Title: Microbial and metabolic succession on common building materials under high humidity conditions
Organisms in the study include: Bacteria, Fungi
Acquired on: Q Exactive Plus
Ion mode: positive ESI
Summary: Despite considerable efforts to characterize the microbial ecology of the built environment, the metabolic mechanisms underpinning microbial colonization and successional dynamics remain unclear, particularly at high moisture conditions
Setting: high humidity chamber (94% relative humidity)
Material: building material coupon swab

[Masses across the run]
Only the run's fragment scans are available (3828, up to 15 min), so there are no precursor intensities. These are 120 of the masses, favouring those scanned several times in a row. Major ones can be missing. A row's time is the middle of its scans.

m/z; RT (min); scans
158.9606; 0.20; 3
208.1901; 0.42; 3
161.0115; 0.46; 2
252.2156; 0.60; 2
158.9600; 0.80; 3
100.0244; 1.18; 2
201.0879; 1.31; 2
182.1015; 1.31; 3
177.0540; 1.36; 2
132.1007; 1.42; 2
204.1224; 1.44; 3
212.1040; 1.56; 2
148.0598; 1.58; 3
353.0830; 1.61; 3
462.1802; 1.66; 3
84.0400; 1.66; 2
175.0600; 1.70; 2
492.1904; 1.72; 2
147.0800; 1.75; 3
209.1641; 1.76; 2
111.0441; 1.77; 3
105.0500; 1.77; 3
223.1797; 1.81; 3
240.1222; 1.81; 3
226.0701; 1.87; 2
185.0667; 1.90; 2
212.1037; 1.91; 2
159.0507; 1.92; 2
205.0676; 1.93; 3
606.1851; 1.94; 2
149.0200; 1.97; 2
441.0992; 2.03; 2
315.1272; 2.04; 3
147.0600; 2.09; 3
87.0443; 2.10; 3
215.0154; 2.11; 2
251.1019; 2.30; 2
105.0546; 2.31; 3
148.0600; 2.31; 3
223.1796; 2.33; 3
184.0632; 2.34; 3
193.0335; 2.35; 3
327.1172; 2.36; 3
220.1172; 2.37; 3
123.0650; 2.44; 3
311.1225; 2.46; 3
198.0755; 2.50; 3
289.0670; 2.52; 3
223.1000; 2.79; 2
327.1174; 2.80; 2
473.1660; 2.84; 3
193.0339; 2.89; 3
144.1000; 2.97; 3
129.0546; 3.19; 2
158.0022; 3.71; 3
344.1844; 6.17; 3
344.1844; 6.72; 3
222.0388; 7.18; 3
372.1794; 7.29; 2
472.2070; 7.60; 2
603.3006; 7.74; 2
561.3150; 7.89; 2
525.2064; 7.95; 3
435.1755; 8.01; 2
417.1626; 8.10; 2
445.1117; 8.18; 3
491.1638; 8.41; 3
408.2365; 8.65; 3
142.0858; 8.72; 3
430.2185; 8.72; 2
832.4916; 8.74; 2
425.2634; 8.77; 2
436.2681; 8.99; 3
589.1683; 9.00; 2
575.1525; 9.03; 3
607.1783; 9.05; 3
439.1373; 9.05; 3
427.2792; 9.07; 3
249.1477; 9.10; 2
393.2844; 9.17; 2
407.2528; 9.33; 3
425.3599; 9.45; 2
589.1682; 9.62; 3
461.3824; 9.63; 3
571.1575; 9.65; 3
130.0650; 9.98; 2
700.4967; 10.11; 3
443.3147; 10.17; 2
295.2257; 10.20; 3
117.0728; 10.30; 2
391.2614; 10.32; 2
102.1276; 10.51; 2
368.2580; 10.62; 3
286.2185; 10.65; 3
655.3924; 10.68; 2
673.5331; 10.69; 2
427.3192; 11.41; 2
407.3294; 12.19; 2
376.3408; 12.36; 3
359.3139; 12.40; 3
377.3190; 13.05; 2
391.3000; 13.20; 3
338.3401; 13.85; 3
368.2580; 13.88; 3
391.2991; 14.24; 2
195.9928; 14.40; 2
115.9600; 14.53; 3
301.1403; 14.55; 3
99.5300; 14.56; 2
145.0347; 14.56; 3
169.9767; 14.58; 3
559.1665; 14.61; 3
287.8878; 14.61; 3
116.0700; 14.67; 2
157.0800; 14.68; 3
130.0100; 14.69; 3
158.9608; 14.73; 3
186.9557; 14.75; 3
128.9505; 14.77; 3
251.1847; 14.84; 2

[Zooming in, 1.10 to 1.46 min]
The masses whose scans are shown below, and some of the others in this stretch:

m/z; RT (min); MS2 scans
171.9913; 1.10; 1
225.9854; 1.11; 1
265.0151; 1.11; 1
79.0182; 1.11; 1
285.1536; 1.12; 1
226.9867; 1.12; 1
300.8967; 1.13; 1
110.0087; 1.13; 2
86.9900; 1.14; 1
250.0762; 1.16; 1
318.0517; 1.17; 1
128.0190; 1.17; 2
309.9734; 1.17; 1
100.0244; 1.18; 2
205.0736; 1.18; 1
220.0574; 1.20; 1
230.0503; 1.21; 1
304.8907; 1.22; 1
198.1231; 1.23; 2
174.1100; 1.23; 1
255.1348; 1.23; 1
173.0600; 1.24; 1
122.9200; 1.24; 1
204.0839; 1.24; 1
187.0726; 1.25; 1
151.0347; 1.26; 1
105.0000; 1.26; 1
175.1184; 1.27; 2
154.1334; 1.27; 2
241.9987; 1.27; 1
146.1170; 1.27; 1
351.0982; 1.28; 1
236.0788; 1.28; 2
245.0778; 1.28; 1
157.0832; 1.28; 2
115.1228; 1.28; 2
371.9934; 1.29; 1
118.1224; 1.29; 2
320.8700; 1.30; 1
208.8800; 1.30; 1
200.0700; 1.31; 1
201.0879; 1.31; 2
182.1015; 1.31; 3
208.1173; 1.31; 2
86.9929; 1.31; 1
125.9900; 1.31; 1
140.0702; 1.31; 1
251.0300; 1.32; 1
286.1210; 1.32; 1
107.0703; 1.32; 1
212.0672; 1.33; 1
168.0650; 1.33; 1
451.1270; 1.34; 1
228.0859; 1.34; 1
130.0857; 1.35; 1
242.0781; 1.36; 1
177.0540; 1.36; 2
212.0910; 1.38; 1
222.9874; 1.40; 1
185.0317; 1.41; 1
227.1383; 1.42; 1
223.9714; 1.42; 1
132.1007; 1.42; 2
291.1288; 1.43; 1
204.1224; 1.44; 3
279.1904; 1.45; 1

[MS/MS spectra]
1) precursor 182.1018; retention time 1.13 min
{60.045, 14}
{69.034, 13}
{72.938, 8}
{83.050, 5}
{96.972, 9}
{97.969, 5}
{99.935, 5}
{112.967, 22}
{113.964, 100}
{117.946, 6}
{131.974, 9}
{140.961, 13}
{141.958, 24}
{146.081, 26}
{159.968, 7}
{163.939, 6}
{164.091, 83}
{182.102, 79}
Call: Likely formula C6H15NO5 ([M+H]+, ion C6H16NO5+).

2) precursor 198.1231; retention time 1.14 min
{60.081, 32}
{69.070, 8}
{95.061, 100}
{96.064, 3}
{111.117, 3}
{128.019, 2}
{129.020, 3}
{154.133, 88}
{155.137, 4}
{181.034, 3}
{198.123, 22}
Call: [M+H]+ of C9H15N3O2, probably Hercynine, C[N+](C)(C)C(Cc1cnc[nH]1)C(=O)[O-]. Estimated probability 0.75.
Peaks:
  60.081: C3H10N+ protonated trimethylamine
  69.070: C5H9+ (loss of C4H7N3O2)
  95.061: C5H7N2+ (loss of C4H9NO2)
  154.133: C8H16N3+ (loss of CO2)
  198.123: C9H16N3O2+ precursor
Candidates for C9H15N3O2 [M+H]+, with the chance of each:
  Hercynine, C[N+](C)(C)C(Cc1cnc[nH]1)C(=O)[O-], p=0.75
  something else, p=0.25

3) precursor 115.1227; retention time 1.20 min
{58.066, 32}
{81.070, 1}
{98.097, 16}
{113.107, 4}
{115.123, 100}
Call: Ion formula C6H15N2+; adduct and structure open. Estimated probability 1.00.
Peaks:
  58.066: C3H8N+ (loss of C3H7N)
  98.097: C6H12N+ (loss of NH3)
  115.123: C6H15N2+ precursor

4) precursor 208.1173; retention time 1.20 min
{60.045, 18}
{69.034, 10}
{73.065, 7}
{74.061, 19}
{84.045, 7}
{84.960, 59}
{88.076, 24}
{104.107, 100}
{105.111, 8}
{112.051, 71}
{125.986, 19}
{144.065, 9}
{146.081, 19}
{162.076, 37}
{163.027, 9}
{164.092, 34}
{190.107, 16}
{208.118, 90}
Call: Ion formula C8H18NO5+; adduct and structure open. Estimated probability 0.95.
Peaks:
  60.045: C2H6NO+ (loss of C6H12O4)
  69.034: C4H5O+
  73.065: C4H9O+ (loss of C4H9NO4)
  74.061: C3H8NO+ (loss of C5H10O4)
  84.045: C4H6NO+
  88.076: C4H10NO+ (loss of C4H8O4)
  104.107: C5H14NO+ (loss of C3H4O4)
  144.065: C6H10NO3+
  146.081: C6H12NO3+ (loss of C2H6O2)
  162.076: C6H12NO4+ (loss of C2H6O)
  164.092: C6H14NO4+ (loss of C2H4O)
  190.107: C8H16NO4+ (loss of H2O)
  208.118: C8H18NO5+ precursor

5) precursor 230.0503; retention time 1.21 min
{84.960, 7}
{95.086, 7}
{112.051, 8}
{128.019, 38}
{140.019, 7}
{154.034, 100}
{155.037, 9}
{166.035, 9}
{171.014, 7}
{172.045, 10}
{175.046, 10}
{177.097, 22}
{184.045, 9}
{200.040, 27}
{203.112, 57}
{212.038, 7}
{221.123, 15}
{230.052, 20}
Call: Losses from the precursor: CH2O to 200.040. No confident formula. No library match.

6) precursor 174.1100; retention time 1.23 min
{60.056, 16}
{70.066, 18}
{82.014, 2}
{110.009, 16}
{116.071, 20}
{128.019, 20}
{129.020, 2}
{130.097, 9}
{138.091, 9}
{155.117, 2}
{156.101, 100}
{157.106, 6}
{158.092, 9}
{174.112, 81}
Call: Likely formula C8H15NO3 ([M+H]+, ion C8H16NO3+). Estimated probability 0.86.
Peaks:
  70.066: C4H8N+ (loss of C4H8O3)
  116.071: C5H10NO2+ (loss of C3H6O)
  138.091: C8H12NO+ (loss of 2 H2O)
  156.101: C8H14NO2+ (loss of H2O)
  174.112: C8H16NO3+ precursor
Candidates for C8H15NO3 [M+H]+, with the chance of each:
  swainsonine, OC1CN2CCCC(O)C2C1O, p=0.21
  1,2,3,5,6,7,8,8a-octahydroindolizine-1,7,8-triol, OC1CCN2CCC(O)C2C1O, p=0.04
  something else, p=0.75

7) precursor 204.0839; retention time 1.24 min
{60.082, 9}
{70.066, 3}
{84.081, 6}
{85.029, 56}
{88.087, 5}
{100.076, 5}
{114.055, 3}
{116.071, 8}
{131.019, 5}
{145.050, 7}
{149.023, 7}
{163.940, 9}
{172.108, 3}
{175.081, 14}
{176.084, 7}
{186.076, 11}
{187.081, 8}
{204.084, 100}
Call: Comes out with scan 1, and together they fit one molecule, C6H15NO5, as [M+H]+ there and [M+Na]+ here. Tentatively Glucamine, NCC(O)C(O)C(O)C(O)CO (C6H15NO5, [M+Na]+). Another ion of the same compound would help confirm this. Estimated probability 0.52.
Peaks:
  60.082: C3H10N+ (loss of C3H5NaO5)
  70.066: C4H8N+
  84.081: C5H10N+
  85.029: C4H5O2+
  100.076: C5H10NO+
  114.055: C5H8NO2+
  116.071: C5H10NO2+
  145.050: C6H9O4+
  204.084: C6H15NNaO5+ precursor

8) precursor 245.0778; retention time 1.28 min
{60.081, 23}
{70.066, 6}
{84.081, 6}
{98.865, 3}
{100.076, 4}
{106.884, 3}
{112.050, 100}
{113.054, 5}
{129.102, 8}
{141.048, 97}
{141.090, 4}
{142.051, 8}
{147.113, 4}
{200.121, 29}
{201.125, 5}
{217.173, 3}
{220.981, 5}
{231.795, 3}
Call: Ion formula probably C12H14NaO4+. Another ion of the same compound would help confirm this. Much of the strong signal is not assigned to this ion.

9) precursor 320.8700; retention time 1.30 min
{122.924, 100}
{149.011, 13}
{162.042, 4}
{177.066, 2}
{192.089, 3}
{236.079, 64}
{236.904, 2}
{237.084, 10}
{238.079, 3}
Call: Reads as inorganic or metal-containing ion. This scan alone may not settle the call. Estimated probability 0.71.

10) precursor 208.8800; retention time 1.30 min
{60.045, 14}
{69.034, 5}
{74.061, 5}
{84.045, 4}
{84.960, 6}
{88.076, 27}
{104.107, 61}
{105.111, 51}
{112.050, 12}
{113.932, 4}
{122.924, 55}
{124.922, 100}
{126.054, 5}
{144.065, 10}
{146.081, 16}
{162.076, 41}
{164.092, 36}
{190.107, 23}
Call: Reads as inorganic or metal-containing ion. This scan alone may not settle the call. Estimated probability 0.78.

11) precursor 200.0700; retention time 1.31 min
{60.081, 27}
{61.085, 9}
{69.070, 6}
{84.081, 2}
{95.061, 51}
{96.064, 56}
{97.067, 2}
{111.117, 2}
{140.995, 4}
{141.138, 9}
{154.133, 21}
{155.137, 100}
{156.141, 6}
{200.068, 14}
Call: Fragments with one fitting formula: 95.061 C5H7N2+, 69.070 C5H9+, 60.081 C3H10N+. No confident formula. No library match.

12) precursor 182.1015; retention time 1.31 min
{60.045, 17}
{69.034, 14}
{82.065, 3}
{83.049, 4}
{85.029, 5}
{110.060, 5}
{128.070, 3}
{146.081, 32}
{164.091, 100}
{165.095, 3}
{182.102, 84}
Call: Comes out with scan 7, and the two masses fit one molecule, C6H15NO5, as [M+Na]+ there and [M+H]+ here. That would make the ion C6H16NO5+.
Peaks:
  60.045: C2H6NO+ (loss of C4H10O4)
  69.034: C4H5O+
  85.029: C4H5O2+
  110.060: C6H8NO+
  146.081: C6H12NO3+ (loss of 2 H2O)
  164.091: C6H14NO4+ (loss of H2O)
  182.102: C6H16NO5+ precursor

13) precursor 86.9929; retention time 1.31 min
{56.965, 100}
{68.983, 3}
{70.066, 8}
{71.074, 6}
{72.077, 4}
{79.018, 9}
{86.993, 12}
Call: Reads as inorganic or metal-containing ion. Estimated probability 0.80.

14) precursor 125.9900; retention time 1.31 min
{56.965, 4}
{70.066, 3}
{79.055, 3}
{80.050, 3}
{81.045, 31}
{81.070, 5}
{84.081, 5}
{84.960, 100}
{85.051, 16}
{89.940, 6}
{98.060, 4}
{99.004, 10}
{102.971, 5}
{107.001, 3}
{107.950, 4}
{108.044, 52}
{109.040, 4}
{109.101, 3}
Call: Reads as inorganic or metal-containing ion. Estimated probability 0.80.

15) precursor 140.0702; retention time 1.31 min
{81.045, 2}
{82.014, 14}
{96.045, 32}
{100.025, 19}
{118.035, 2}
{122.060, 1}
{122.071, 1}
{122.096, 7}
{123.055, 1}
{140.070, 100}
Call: Ion formula C7H10NO2+; adduct and structure open.

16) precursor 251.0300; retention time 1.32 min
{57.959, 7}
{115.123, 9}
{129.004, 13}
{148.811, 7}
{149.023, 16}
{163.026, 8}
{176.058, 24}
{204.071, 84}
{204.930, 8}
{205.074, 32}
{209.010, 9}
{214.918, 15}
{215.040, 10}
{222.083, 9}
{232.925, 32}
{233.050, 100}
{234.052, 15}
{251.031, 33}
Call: Reads as inorganic or metal-containing ion. This scan alone may not settle the call. Estimated probability 0.78.

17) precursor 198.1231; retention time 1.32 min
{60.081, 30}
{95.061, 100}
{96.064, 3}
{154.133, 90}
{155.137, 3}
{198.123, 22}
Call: [M+H]+ of C9H15N3O2, probably Hercynine, C[N+](C)(C)C(Cc1cnc[nH]1)C(=O)[O-]. Estimated probability 0.71.
Peaks:
  60.081: C3H10N+ protonated trimethylamine
  95.061: C5H7N2+ (loss of C4H9NO2)
  154.133: C8H16N3+ (loss of CO2)
  198.123: C9H16N3O2+ precursor
Candidates for C9H15N3O2 [M+H]+, with the chance of each:
  Hercynine, C[N+](C)(C)C(Cc1cnc[nH]1)C(=O)[O-], p=0.71
  something else, p=0.29

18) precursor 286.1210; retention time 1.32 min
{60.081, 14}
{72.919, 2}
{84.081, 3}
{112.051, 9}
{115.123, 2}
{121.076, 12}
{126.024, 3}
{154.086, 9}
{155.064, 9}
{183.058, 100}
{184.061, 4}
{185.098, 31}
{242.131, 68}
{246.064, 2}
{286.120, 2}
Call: Likely formula C12H19N3O3S ([M+H]+, ion C12H20N3O3S+). Estimated probability 0.79.
Peaks:
  60.081: C3H10N+
  112.051: C4H6N3O+ (loss of C8H14O2S)
  121.076: C7H9N2+ (loss of C5H11NO3S)
  154.086: C8H12NO2+ (loss of C4H8N2OS)
  155.064: C7H11N2S+ (loss of C5H9NO3)
  183.058: C8H11N2OS+ (loss of C4H9NO2)
  242.131: C11H20N3OS+ (loss of CO2)
  286.120: C12H20N3O3S+ precursor

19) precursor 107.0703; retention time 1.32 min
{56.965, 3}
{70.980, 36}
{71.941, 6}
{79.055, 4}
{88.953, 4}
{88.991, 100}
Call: Ion formula probably C4H11O3+. Another ion of the same compound would help confirm this. Much of the strong signal is not assigned to this ion.

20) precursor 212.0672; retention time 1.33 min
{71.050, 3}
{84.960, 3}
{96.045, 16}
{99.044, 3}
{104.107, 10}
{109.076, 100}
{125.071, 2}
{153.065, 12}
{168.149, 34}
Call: Fragments with one fitting formula: 109.076 C6H9N2+, 104.107 C5H14NO+, 96.045 C5H6NO+. No confident formula. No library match.

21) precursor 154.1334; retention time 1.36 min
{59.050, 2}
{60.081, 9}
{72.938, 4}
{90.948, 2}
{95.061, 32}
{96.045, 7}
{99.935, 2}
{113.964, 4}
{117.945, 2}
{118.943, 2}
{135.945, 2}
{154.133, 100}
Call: Ion formula C8H16N3+; adduct and structure open. May be an in-source fragment. Estimated probability 0.96.
Peaks:
  60.081: C3H10N+ (loss of C5H6N2)
  95.061: C5H7N2+ (loss of C3H9N)
  154.133: C8H16N3+ precursor

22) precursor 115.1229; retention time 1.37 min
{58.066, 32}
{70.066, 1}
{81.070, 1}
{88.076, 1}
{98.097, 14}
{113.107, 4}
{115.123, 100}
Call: Ion formula C6H15N2+; adduct and structure open. Estimated probability 1.00.
Peaks:
  58.066: C3H8N+ (loss of C3H7N)
  98.097: C6H12N+ (loss of NH3)
  115.123: C6H15N2+ precursor

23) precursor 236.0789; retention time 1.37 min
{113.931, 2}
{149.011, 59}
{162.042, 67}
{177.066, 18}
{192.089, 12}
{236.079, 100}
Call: This mass peaks at the same time as that of scan 2, and the two masses fit one molecule, C9H15N3O2, as [M+H]+ there and [M+K]+ here. So this ion is probably C9H15KN3O2+.
Peaks:
  149.011: C5H6KN2O+ (loss of C4H9NO)
  162.042: C6H9KN3+ (loss of C3H6O2)
  192.089: C8H15KN3+ (loss of CO2)
  236.079: C9H15KN3O2+ precursor

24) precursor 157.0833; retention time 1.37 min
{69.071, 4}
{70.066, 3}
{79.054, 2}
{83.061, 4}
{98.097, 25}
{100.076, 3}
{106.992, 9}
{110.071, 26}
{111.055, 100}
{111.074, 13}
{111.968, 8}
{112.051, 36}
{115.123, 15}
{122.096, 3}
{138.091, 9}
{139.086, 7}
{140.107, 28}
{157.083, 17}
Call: Ion formula probably C6H14NaO3+. This scan alone may not settle the call.

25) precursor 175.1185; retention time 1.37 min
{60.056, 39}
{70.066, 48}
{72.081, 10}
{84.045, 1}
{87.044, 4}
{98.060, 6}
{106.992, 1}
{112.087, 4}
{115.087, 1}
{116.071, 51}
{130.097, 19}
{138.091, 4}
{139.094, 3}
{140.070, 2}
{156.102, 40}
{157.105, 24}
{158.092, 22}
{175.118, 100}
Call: [M+H]+ of C6H14N4O2; a weak lead is Arginine, NC(N)=NCCCC(N)C(=O)O or something close to it. Estimated probability 0.69. Class: Carboxylic acids and derivatives.
Peaks:
  70.066: C4H8N+ (loss of C2H7N3O2)
  72.081: C4H10N+ (loss of C2H5N3O2)
  87.044: C4H7O2+ (loss of C2H8N4)
  98.060: C5H8NO+ (loss of CH7N3O)
  112.087: C5H10N3+ (loss of CH5NO2)
  116.071: C5H10NO2+ (loss of CH5N3)
  130.097: C5H12N3O+ (loss of CH3NO)
  158.092: C6H12N3O2+ (loss of NH3)
  175.118: C6H15N4O2+ precursor
Candidates for C6H14N4O2 [M+H]+, with the chance of each:
  Arginine, NC(N)=NCCCC(N)C(=O)O, p=0.46
  something else, p=0.54

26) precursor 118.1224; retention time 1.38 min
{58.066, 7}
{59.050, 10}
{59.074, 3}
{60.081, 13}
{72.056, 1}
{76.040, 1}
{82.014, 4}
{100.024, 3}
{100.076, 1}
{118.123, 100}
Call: Tentatively 2-methylcholine, CC(O)C[N+](C)(C)C (C6H16NO, [M]+). Estimated probability 0.64. Class: Organonitrogen compounds.
Peaks:
  58.066: C3H8N+ (loss of C3H8O)
  59.050: C3H7O+ (loss of C3H9N)
  60.081: C3H10N+ (loss of C3H6O)
  118.123: C6H16NO+ precursor
Candidates for C6H16NO [M]+, with the chance of each:
  2-methylcholine, CC(O)C[N+](C)(C)C, p=0.64
  3-hydroxypropyl(trimethyl)azanium, C[N+](C)(C)CCCO, p=0.07
  something else, p=0.29

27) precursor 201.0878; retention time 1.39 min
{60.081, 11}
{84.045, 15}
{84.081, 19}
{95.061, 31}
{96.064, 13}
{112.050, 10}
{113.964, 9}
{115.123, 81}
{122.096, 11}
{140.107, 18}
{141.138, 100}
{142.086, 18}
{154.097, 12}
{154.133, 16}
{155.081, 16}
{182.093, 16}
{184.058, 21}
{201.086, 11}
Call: Fragments with one fitting formula: 122.096 C8H12N+, 95.061 C5H7N2+, 84.081 C5H10N+, 84.045 C4H6NO+, 60.081 C3H10N+. No confident formula. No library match.

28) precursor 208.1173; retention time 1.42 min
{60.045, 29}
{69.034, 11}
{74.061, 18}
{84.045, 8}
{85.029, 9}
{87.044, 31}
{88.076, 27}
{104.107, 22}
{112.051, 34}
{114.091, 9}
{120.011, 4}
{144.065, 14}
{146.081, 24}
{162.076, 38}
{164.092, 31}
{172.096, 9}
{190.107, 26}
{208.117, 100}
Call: Likely formula C8H17NO5 ([M+H]+, ion C8H18NO5+). Estimated probability 0.85.
Peaks:
  60.045: C2H6NO+ (loss of C6H12O4)
  69.034: C4H5O+
  74.061: C3H8NO+ (loss of C5H10O4)
  84.045: C4H6NO+
  85.029: C4H5O2+
  87.044: C4H7O2+ (loss of C4H11NO3)
  88.076: C4H10NO+ (loss of C4H8O4)
  104.107: C5H14NO+ (loss of C3H4O4)
  114.091: C6H12NO+ (loss of C2H6O4)
  144.065: C6H10NO3+
  146.081: C6H12NO3+ (loss of C2H6O2)
  162.076: C6H12NO4+ (loss of C2H6O)
  164.092: C6H14NO4+ (loss of C2H4O)
  172.096: C8H14NO3+ (loss of 2 H2O)
  190.107: C8H16NO4+ (loss of H2O)
  208.117: C8H18NO5+ precursor
Candidates for C8H17NO5 [M+H]+, with the chance of each:
  Miglitol, OCCN1CC(O)C(O)C(O)C1CO, p=0.17
  2-[bis(2-hydroxyethyl)amino]-3-hydroxybutanoic acid, CC(O)C(C(=O)O)N(CCO)CCO, p=0.05
  O=C(O)CCCNCC(O)C(O)CO, p=0.04
  CC(C)(NCC(O)C(O)CO)C(=O)O, p=0.04
  something else, p=0.70

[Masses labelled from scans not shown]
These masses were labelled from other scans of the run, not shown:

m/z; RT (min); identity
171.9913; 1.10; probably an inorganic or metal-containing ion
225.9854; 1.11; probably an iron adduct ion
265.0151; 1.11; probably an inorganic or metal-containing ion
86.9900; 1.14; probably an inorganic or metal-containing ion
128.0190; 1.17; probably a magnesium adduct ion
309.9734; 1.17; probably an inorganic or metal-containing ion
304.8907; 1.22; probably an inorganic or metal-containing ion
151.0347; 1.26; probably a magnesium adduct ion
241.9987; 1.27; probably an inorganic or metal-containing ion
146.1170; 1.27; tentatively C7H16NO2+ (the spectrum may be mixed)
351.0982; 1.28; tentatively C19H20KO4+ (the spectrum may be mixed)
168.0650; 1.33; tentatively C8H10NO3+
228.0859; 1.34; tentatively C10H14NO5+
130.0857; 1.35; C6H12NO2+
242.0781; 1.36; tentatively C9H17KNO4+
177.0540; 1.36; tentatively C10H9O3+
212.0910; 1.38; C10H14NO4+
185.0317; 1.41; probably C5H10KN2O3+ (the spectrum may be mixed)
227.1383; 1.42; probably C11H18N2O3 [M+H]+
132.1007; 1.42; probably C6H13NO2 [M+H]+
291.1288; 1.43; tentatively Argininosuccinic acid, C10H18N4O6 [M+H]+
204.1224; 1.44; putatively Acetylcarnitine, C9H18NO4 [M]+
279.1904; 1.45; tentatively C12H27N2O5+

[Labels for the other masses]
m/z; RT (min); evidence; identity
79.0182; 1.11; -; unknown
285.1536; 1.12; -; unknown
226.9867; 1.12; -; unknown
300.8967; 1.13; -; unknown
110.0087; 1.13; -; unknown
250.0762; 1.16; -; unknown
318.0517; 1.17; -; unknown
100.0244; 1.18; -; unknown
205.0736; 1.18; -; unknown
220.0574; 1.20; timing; probably [M+K]+ of the molecule that gives 204.0839 (tentatively Glucamine)
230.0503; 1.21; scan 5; unknown
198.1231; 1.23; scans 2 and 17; likely Hercynine, C9H15N3O2 [M+H]+
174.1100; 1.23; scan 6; probably C8H15NO3 [M+H]+
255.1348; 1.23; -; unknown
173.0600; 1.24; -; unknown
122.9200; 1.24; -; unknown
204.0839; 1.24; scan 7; tentatively Glucamine, C6H15NO5 [M+Na]+
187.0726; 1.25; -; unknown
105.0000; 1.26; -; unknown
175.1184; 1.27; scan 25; tentatively Arginine or an isomer, C6H14N4O2 [M+H]+
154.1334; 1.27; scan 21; C8H16N3+
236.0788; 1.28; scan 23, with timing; probably [M+K]+ of the molecule that gives 198.1231 (likely Hercynine)
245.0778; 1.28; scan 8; tentatively C12H14NaO4+ (the spectrum may be mixed)
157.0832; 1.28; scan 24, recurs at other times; tentatively C6H14NaO3+ (perhaps background, or a peak's tail)
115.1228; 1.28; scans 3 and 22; C6H15N2+
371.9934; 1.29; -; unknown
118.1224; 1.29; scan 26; tentatively 2-methylcholine, C6H16NO [M]+
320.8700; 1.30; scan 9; probably an inorganic or metal-containing ion
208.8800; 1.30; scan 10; probably an inorganic or metal-containing ion
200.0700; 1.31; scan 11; unknown
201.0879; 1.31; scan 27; unknown
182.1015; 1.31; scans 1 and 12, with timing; probably [M+H]+ of the molecule that gives 204.0839 (tentatively Glucamine)
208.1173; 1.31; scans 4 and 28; probably C8H17NO5 [M+H]+
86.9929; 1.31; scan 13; probably an inorganic or metal-containing ion
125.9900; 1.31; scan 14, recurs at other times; probably an inorganic or metal-containing ion (perhaps background, or a peak's tail)
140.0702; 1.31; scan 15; probably C7H10NO2+
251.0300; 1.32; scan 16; probably an inorganic or metal-containing ion
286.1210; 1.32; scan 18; probably C12H19N3O3S [M+H]+
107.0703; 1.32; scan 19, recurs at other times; tentatively C4H11O3+ (the spectrum may be mixed) (perhaps background, or a peak's tail)
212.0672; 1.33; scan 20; unknown
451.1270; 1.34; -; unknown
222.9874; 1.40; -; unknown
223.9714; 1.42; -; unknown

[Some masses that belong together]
- At 1.23 min, 2 masses probably come from one molecule, likely Hercynine (C9H15N3O2): 198.1231 [M+H]+ and 236.0788 [M+K]+.
- At 1.24 min, 3 masses probably come from one molecule, tentatively Glucamine (C6H15NO5): 204.0839 [M+Na]+, 182.1015 [M+H]+ and 220.0574 [M+K]+.